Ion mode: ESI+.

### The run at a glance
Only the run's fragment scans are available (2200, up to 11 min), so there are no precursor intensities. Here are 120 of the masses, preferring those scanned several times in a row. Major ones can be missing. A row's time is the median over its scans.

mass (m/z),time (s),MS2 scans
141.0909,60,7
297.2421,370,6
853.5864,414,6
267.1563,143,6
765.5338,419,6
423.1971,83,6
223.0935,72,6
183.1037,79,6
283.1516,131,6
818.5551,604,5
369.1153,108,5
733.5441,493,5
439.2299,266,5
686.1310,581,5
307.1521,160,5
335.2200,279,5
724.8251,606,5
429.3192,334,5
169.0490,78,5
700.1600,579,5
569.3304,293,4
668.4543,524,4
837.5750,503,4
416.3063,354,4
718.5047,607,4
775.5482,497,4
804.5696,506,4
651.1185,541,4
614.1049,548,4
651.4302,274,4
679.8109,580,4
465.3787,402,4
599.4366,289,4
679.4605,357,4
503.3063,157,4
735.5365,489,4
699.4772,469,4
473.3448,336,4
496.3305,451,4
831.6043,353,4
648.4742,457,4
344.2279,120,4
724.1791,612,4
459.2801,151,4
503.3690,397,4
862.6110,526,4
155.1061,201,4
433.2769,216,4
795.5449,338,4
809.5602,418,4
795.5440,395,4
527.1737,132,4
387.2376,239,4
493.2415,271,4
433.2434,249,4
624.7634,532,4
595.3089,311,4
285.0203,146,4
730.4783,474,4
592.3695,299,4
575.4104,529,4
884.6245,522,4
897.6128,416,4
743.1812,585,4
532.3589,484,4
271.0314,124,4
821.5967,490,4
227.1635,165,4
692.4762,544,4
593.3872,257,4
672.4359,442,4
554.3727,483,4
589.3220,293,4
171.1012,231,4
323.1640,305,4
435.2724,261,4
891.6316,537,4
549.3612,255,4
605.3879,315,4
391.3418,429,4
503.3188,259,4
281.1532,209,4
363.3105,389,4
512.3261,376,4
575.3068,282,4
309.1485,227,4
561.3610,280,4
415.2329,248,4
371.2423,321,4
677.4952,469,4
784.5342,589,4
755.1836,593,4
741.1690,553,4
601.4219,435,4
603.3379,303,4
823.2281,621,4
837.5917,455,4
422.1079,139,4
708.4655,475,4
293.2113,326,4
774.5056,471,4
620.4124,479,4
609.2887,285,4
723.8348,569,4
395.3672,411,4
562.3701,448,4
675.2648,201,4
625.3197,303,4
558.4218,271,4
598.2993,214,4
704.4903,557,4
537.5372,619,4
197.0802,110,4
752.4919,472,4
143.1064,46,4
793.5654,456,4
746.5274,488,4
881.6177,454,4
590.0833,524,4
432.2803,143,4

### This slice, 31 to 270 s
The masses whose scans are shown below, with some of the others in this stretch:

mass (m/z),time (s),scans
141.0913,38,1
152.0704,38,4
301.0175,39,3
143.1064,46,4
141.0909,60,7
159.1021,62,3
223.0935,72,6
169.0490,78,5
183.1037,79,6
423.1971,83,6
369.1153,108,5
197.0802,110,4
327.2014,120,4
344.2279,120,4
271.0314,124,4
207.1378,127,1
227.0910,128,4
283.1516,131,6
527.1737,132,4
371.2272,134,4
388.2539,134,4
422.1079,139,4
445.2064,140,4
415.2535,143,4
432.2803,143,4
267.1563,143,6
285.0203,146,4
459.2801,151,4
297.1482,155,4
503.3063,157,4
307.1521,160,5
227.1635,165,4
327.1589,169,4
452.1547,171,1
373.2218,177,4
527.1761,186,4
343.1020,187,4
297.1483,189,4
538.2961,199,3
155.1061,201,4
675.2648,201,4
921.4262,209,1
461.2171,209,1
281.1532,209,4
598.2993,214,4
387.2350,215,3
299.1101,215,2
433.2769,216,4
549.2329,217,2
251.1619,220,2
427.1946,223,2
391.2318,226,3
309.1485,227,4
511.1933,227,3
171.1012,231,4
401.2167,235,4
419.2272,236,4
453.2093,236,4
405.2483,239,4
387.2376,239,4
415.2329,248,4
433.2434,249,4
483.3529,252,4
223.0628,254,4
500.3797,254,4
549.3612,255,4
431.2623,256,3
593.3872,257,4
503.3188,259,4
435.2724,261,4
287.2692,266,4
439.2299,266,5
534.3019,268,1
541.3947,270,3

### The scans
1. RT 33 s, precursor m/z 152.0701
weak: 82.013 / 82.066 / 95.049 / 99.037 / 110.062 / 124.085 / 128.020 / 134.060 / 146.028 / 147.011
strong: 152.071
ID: Ion C8H10NO2+, likely [M+H]+ of C8H9NO2; structure open.

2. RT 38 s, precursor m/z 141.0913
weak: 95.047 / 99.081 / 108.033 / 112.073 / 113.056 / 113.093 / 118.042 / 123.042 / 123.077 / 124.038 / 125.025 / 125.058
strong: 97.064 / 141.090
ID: Composition C8H13O2+; not identified further. A better scan would help confirm this. (p = 0.95).
Assigned peaks: 141.090 precursor | 97.064 C6H9O+ (loss of C2H4O)

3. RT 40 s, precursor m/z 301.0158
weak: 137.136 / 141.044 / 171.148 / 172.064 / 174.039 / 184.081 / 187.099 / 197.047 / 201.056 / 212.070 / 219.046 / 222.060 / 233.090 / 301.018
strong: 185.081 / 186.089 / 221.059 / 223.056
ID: Precursor loses SO3 to 221.059. No confident formula. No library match.

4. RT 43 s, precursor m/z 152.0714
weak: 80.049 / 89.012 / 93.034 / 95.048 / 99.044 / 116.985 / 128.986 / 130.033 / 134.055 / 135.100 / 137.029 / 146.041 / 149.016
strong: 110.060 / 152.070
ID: Composition C8H10NO2+; not identified further. A better scan would help confirm this.

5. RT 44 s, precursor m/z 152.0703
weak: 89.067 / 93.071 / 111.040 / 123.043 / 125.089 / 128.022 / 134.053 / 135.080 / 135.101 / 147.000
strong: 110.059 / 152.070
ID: [M+H]+ of C8H9NO2; best candidate, uncertain: 3-Acetamidophenol, CC(=O)Nc1cccc(O)c1.

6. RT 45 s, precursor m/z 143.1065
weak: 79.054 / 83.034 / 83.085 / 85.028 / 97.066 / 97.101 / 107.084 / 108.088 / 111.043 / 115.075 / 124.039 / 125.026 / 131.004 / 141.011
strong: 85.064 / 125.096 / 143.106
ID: Ion C8H15O2+, likely [M+H]+ of C8H14O2; structure open. (p = 0.90).
Assigned peaks: 143.106 precursor | 125.096 C8H13O+ (loss of H2O) | 115.075 C6H11O2+ (loss of C2H4) | 97.101 C7H13+ (loss of CH2O2) | 85.064 C5H9O+ (loss of C3H6O) | 85.028 C4H5O2+ (loss of C4H10) | 83.085 C6H11+ (loss of C2H4O2) | 79.054 C6H7+
Candidates for C8H14O2 [M+H]+, with the chance of each: CCCC1CCCC(=O)O1 (0.22) | 6-Methylheptan-2,4-dione, CC(=O)CC(=O)CC(C)C (0.08) | gamma-Octanolactone, CCCCC1CCC(=O)O1 (0.05) | other (0.65)

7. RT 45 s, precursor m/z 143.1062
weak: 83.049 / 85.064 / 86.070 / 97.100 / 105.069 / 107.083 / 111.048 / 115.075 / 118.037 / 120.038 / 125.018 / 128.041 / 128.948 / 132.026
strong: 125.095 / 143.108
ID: Precursor loses H2O to 125.095, CH2O2 to 97.100. Small ions: 115.075 C6H11O2+, 83.049 C5H7O+. No confident formula. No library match.

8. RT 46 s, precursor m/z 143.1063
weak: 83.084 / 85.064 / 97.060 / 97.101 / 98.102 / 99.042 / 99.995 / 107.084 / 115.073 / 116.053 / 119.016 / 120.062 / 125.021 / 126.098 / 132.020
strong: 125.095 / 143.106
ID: Ion C8H15O2+, likely [M+H]+ of C8H14O2; structure open. A better scan would help confirm this. (p = 0.90).
Assigned peaks: 143.106 precursor | 125.095 C8H13O+ (loss of H2O) | 97.101 C7H13+ (loss of CH2O2) | 85.064 C5H9O+ (loss of C3H6O) | 83.084 C6H11+ (loss of C2H4O2)
Candidates for C8H14O2 [M+H]+, with the chance of each: gamma-Octanolactone, CCCCC1CCC(=O)O1 (0.09) | 3,6-Octanedione, CCC(=O)CCC(=O)CC (0.04) | 6-methylheptane-2,5-dione, CC(=O)CCC(=O)C(C)C (0.03) | 3-methylheptane-2,6-dione, CC(=O)CCC(C)C(C)=O (0.03) | 2,5-Octanedione, CCCC(=O)CCC(C)=O (0.03) | other (0.78)

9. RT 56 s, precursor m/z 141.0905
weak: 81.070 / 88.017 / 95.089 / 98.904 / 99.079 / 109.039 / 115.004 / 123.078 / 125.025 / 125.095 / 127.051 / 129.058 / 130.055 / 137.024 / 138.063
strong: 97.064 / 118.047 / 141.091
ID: Composition C8H13O2+; not identified further. A better scan would help confirm this.

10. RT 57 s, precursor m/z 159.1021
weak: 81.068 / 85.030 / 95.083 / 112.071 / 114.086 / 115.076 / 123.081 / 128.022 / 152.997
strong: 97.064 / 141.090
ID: Composition C8H15O3+; not identified further. A better scan would help confirm this. (p = 0.91).
Assigned peaks: 141.090 C8H13O2+ (loss of H2O) | 97.064 C6H9O+ (loss of C2H6O2)

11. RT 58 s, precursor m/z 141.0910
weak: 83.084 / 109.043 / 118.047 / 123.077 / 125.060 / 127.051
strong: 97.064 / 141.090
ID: Composition C8H13O2+; not identified further. A better scan would help confirm this. (p = 0.97).
Assigned peaks: 141.090 precursor | 97.064 C6H9O+ (loss of C2H4O)

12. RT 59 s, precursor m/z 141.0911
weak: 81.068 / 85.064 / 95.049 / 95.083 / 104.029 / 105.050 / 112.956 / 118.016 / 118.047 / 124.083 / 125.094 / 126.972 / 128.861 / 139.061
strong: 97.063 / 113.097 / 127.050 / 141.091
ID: Composition C8H13O2+; not identified further. A better scan would help confirm this. (p = 0.97).
Assigned peaks: 141.091 precursor | 97.063 C6H9O+ (loss of C2H4O) | 95.049 C6H7O+ (loss of C2H6O) | 85.064 C5H9O+ (loss of C3H4O)

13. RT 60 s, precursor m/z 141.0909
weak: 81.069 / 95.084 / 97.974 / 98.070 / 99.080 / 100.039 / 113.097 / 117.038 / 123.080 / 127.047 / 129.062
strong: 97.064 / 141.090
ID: Composition C8H13O2+; not identified further. A better scan would help confirm this. (p = 0.97).
Assigned peaks: 141.090 precursor | 123.080 C8H11O+ (loss of H2O) | 113.097 C7H13O+ (loss of CO) | 99.080 C6H11O+ (loss of C2H2O) | 97.064 C6H9O+ (loss of C2H4O) | 81.069 C6H9+ (loss of C2H4O2)

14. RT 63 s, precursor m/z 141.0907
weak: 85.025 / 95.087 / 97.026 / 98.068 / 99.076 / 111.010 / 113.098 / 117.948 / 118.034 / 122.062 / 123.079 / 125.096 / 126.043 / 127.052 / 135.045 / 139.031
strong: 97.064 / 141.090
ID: Composition C8H13O2+; not identified further. A better scan would help confirm this. (p = 0.97).
Assigned peaks: 141.090 precursor | 123.079 C8H11O+ (loss of H2O) | 97.064 C6H9O+ (loss of C2H4O)

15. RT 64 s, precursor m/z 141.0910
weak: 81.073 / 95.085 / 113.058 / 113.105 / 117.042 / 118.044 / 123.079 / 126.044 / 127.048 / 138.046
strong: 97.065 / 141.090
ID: Composition C8H13O2+; not identified further. A better scan would help confirm this. (p = 0.97).
Assigned peaks: 141.090 precursor | 113.058 C6H9O2+ (loss of C2H4) | 97.065 C6H9O+ (loss of C2H4O) | 95.085 C7H11+ (loss of CH2O2)

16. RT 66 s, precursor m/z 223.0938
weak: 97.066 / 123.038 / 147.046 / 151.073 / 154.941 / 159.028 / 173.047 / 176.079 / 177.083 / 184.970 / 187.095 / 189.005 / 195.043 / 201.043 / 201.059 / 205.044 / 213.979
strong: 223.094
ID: Tentative composition C10H16NaO4+. A better scan would help confirm this.

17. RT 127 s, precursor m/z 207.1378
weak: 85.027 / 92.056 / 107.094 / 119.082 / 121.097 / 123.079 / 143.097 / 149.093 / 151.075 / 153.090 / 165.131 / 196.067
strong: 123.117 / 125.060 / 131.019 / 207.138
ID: Composition C13H19O2+; not identified further. (p = 0.95).
Assigned peaks: 207.138 precursor | 153.090 C9H13O2+ (loss of C4H6) | 151.075 C9H11O2+ (loss of C4H8) | 125.060 C7H9O2+ (loss of C6H10) | 123.117 C9H15+ (loss of C4H4O2) | 123.079 C8H11O+ (loss of C5H8O) | 85.027 C4H5O2+
Candidates for C13H18O2 [M+H]+, with the chance of each: CC(=O)C=C(O)C1=C(C)C=CCC1(C)C (0.10) | 4-Oxo-b-ionone, CC(=O)C=CC1=C(C)C(=O)CCC1(C)C (0.08) | 4-oxo-4-(2,6,6-trimethylcyclohex-2-en-1-yl)but-2-enal, CC1=CCCC(C)(C)C1C(=O)C=CC=O (0.05) | other (0.77)

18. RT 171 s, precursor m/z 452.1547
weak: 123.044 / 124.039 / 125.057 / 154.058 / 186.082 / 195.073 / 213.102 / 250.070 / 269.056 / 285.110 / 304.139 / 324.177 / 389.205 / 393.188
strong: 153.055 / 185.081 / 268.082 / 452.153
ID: Small ions: 124.039 C6H6NO2+, 123.044 C7H7O2+. No confident formula. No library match.

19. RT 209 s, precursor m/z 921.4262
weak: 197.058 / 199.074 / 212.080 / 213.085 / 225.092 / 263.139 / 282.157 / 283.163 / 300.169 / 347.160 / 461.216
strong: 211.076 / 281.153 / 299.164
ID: Ion C50H65O16+, likely [2M+H]+ of C25H32O8; structure open. This ion alone may not settle the call. (p = 0.71).
Assigned peaks: 461.216 C25H33O8+ | 299.164 C19H23O3+ | 281.153 C19H21O2+ | 199.074 C13H11O2+ | 197.058 C13H9O2+

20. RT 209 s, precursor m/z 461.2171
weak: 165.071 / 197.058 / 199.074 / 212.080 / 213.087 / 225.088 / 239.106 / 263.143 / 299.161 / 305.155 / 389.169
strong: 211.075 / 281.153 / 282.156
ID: Appears at about the same time as scan 19, and the two masses fit one molecule, C25H32O8, as [2M+H]+ there and [M+H]+ here. The ion is then C25H33O8+.
Assigned peaks: 299.161 C19H23O3+ | 281.153 C19H21O2+ | 239.106 C16H15O2+ | 211.075 C14H11O2+ | 199.074 C13H11O2+ | 197.058 C13H9O2+
Candidates for C25H32O8 [M+H]+, with the chance of each: OCC1OC(OC2CCCCc3ccc(O)c(c3)-c3cc(ccc3O)CC2)C(O)C(O)C1O (0.24) | other (0.76)

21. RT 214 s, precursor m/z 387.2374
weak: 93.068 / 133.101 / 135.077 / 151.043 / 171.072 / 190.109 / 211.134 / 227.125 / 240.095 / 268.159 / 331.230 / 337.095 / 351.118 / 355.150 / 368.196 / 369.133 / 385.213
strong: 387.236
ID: Small ions: 133.101 C10H13+. No confident formula. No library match.

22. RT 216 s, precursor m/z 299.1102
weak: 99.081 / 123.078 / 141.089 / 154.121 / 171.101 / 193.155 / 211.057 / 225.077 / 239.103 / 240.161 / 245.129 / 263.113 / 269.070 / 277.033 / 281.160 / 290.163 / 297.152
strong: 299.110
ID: Tentative composition C12H20NaO7+. A better scan would help confirm this.

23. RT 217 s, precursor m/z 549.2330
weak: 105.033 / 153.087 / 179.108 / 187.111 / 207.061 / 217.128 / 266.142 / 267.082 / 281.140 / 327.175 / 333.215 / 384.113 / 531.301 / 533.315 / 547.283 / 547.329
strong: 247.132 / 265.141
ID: Tentative composition C28H37O11+. A better scan would help confirm this. (p = 0.81).
Assigned peaks: 265.141 C15H21O4+ | 247.132 C15H19O3+ | 187.111 C13H15O+ | 105.033 C7H5O+

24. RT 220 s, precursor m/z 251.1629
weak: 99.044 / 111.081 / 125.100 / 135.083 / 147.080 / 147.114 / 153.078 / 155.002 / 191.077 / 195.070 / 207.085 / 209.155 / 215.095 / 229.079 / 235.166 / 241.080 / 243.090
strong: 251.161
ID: Tentative composition C13H24NaO3+. A better scan would help confirm this.

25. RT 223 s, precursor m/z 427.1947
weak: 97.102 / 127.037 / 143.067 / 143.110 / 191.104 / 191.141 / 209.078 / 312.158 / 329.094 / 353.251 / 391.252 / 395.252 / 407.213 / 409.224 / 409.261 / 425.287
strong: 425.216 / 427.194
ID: Tentative composition C19H32NaO9+. This ion alone may not settle the call.

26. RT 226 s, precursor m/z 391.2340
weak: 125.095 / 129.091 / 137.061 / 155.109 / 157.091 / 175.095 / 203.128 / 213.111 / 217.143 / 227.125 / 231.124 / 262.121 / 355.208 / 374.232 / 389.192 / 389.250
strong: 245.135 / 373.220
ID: Tentative composition C19H35O8+. A better scan would help confirm this.

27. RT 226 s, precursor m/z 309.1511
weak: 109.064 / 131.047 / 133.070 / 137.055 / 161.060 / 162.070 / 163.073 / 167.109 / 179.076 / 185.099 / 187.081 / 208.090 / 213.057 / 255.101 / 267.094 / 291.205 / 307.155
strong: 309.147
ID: Small ions: 109.064 C7H9O+. No confident formula. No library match.

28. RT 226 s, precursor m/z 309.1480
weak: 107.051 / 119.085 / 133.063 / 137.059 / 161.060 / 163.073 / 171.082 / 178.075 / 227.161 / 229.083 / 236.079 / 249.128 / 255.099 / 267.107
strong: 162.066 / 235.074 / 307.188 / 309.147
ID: Tentative composition C20H21O3+.

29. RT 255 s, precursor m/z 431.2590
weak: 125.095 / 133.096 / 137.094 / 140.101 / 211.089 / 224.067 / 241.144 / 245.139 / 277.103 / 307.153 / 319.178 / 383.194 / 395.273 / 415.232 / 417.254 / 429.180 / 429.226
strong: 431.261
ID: No confident formula. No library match.

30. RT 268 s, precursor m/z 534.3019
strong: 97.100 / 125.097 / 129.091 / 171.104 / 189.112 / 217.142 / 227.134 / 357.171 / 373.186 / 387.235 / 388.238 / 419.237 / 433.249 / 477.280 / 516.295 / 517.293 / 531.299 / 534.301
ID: Small ions: 129.091 C7H13O2+, 97.100 C7H13+. No confident formula. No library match.

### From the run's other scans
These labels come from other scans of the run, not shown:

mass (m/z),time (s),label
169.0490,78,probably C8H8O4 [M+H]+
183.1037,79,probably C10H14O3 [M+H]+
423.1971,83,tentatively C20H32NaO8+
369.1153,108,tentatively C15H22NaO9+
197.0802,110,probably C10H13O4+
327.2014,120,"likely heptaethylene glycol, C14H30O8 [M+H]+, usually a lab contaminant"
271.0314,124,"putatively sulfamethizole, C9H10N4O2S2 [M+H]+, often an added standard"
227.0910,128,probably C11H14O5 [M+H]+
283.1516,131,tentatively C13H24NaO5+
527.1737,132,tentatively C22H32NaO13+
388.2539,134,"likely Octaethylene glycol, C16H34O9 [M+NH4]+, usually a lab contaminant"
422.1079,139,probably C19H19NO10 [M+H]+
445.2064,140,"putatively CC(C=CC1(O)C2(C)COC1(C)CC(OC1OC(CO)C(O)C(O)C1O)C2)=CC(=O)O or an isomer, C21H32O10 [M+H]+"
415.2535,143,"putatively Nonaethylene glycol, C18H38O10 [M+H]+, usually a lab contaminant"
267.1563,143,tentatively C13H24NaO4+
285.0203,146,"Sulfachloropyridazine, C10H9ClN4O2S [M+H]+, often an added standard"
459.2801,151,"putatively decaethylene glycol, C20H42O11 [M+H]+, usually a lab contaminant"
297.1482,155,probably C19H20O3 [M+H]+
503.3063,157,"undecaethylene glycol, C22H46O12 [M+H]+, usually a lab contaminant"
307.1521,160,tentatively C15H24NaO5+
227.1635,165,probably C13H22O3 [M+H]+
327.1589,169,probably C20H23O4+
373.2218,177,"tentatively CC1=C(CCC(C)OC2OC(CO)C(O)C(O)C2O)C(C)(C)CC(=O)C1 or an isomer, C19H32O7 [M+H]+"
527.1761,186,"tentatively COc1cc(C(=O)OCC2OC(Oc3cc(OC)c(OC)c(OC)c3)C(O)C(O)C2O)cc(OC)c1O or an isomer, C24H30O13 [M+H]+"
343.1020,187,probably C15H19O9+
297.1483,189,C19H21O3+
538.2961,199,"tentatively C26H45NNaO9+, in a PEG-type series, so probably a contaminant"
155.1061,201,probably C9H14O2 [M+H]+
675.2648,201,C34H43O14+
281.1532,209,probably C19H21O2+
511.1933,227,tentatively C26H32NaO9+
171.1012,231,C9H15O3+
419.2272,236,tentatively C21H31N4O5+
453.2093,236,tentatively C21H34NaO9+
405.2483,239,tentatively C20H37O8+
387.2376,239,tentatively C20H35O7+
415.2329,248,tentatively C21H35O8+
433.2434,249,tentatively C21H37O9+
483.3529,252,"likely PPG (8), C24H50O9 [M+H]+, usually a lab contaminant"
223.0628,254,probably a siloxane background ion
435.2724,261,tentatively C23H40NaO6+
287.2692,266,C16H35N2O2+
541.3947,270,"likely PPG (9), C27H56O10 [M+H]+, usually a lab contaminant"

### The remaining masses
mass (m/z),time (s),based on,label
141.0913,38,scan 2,probably C8H13O2+
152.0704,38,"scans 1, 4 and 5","tentatively 3-Acetamidophenol, C8H9NO2 [M+H]+"
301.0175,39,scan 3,unknown
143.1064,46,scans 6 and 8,probably C8H14O2 [M+H]+
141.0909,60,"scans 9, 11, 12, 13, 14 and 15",probably C8H13O2+
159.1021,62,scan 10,probably C8H15O3+
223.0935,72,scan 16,tentatively C10H16NaO4+
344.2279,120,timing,"probably [M+NH4]+ of the molecule that gives 327.2014 (likely heptaethylene glycol), usually a lab contaminant"
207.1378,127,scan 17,C13H19O2+
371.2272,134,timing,"probably [M+H]+ of the molecule that gives 388.2539 (likely Octaethylene glycol), usually a lab contaminant"
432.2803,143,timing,"probably [M+NH4]+ of the molecule that gives 415.2535 (putatively Nonaethylene glycol), usually a lab contaminant"
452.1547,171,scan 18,unknown
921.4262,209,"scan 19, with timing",probably [2M+H]+ of the molecule that gives 461.2171 (C25H32O8)
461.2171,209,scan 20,probably C25H32O8 [M+H]+
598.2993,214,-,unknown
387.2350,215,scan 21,unknown
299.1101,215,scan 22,tentatively C12H20NaO7+
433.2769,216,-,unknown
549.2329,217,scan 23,tentatively C28H37O11+
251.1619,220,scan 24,tentatively C13H24NaO3+
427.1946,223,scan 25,tentatively C19H32NaO9+
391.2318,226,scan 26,tentatively C19H35O8+
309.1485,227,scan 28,tentatively C20H21O3+
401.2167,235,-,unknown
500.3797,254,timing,"probably [M+NH4]+ of the molecule that gives 483.3529 (likely PPG (8)), usually a lab contaminant"
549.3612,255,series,"probably a PEG-type polymer or detergent, in a series with steps of C2H4O"
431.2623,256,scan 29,unknown
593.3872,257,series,"probably a PEG-type polymer or detergent, in a series with steps of C2H4O"
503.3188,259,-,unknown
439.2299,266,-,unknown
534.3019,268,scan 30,unknown

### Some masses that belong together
- At 120 s, 2 masses probably come from one molecule, likely heptaethylene glycol (C14H30O8), usually a lab contaminant: 327.2014 [M+H]+ and 344.2279 [M+NH4]+.
- At 134 s, 2 masses probably come from one molecule, likely Octaethylene glycol (C16H34O9), usually a lab contaminant: 388.2539 [M+NH4]+ and 371.2272 [M+H]+.
- At 143 s, 2 masses probably come from one molecule, putatively Nonaethylene glycol (C18H38O10), usually a lab contaminant: 415.2535 [M+H]+ and 432.2803 [M+NH4]+.
- At 209 s, 2 masses probably come from one molecule, C25H32O8: 461.2171 [M+H]+ and 921.4262 [2M+H]+.
- At 252 s, 2 masses probably come from one molecule, likely PPG (8) (C24H50O9), usually a lab contaminant: 483.3529 [M+H]+ and 500.3797 [M+NH4]+.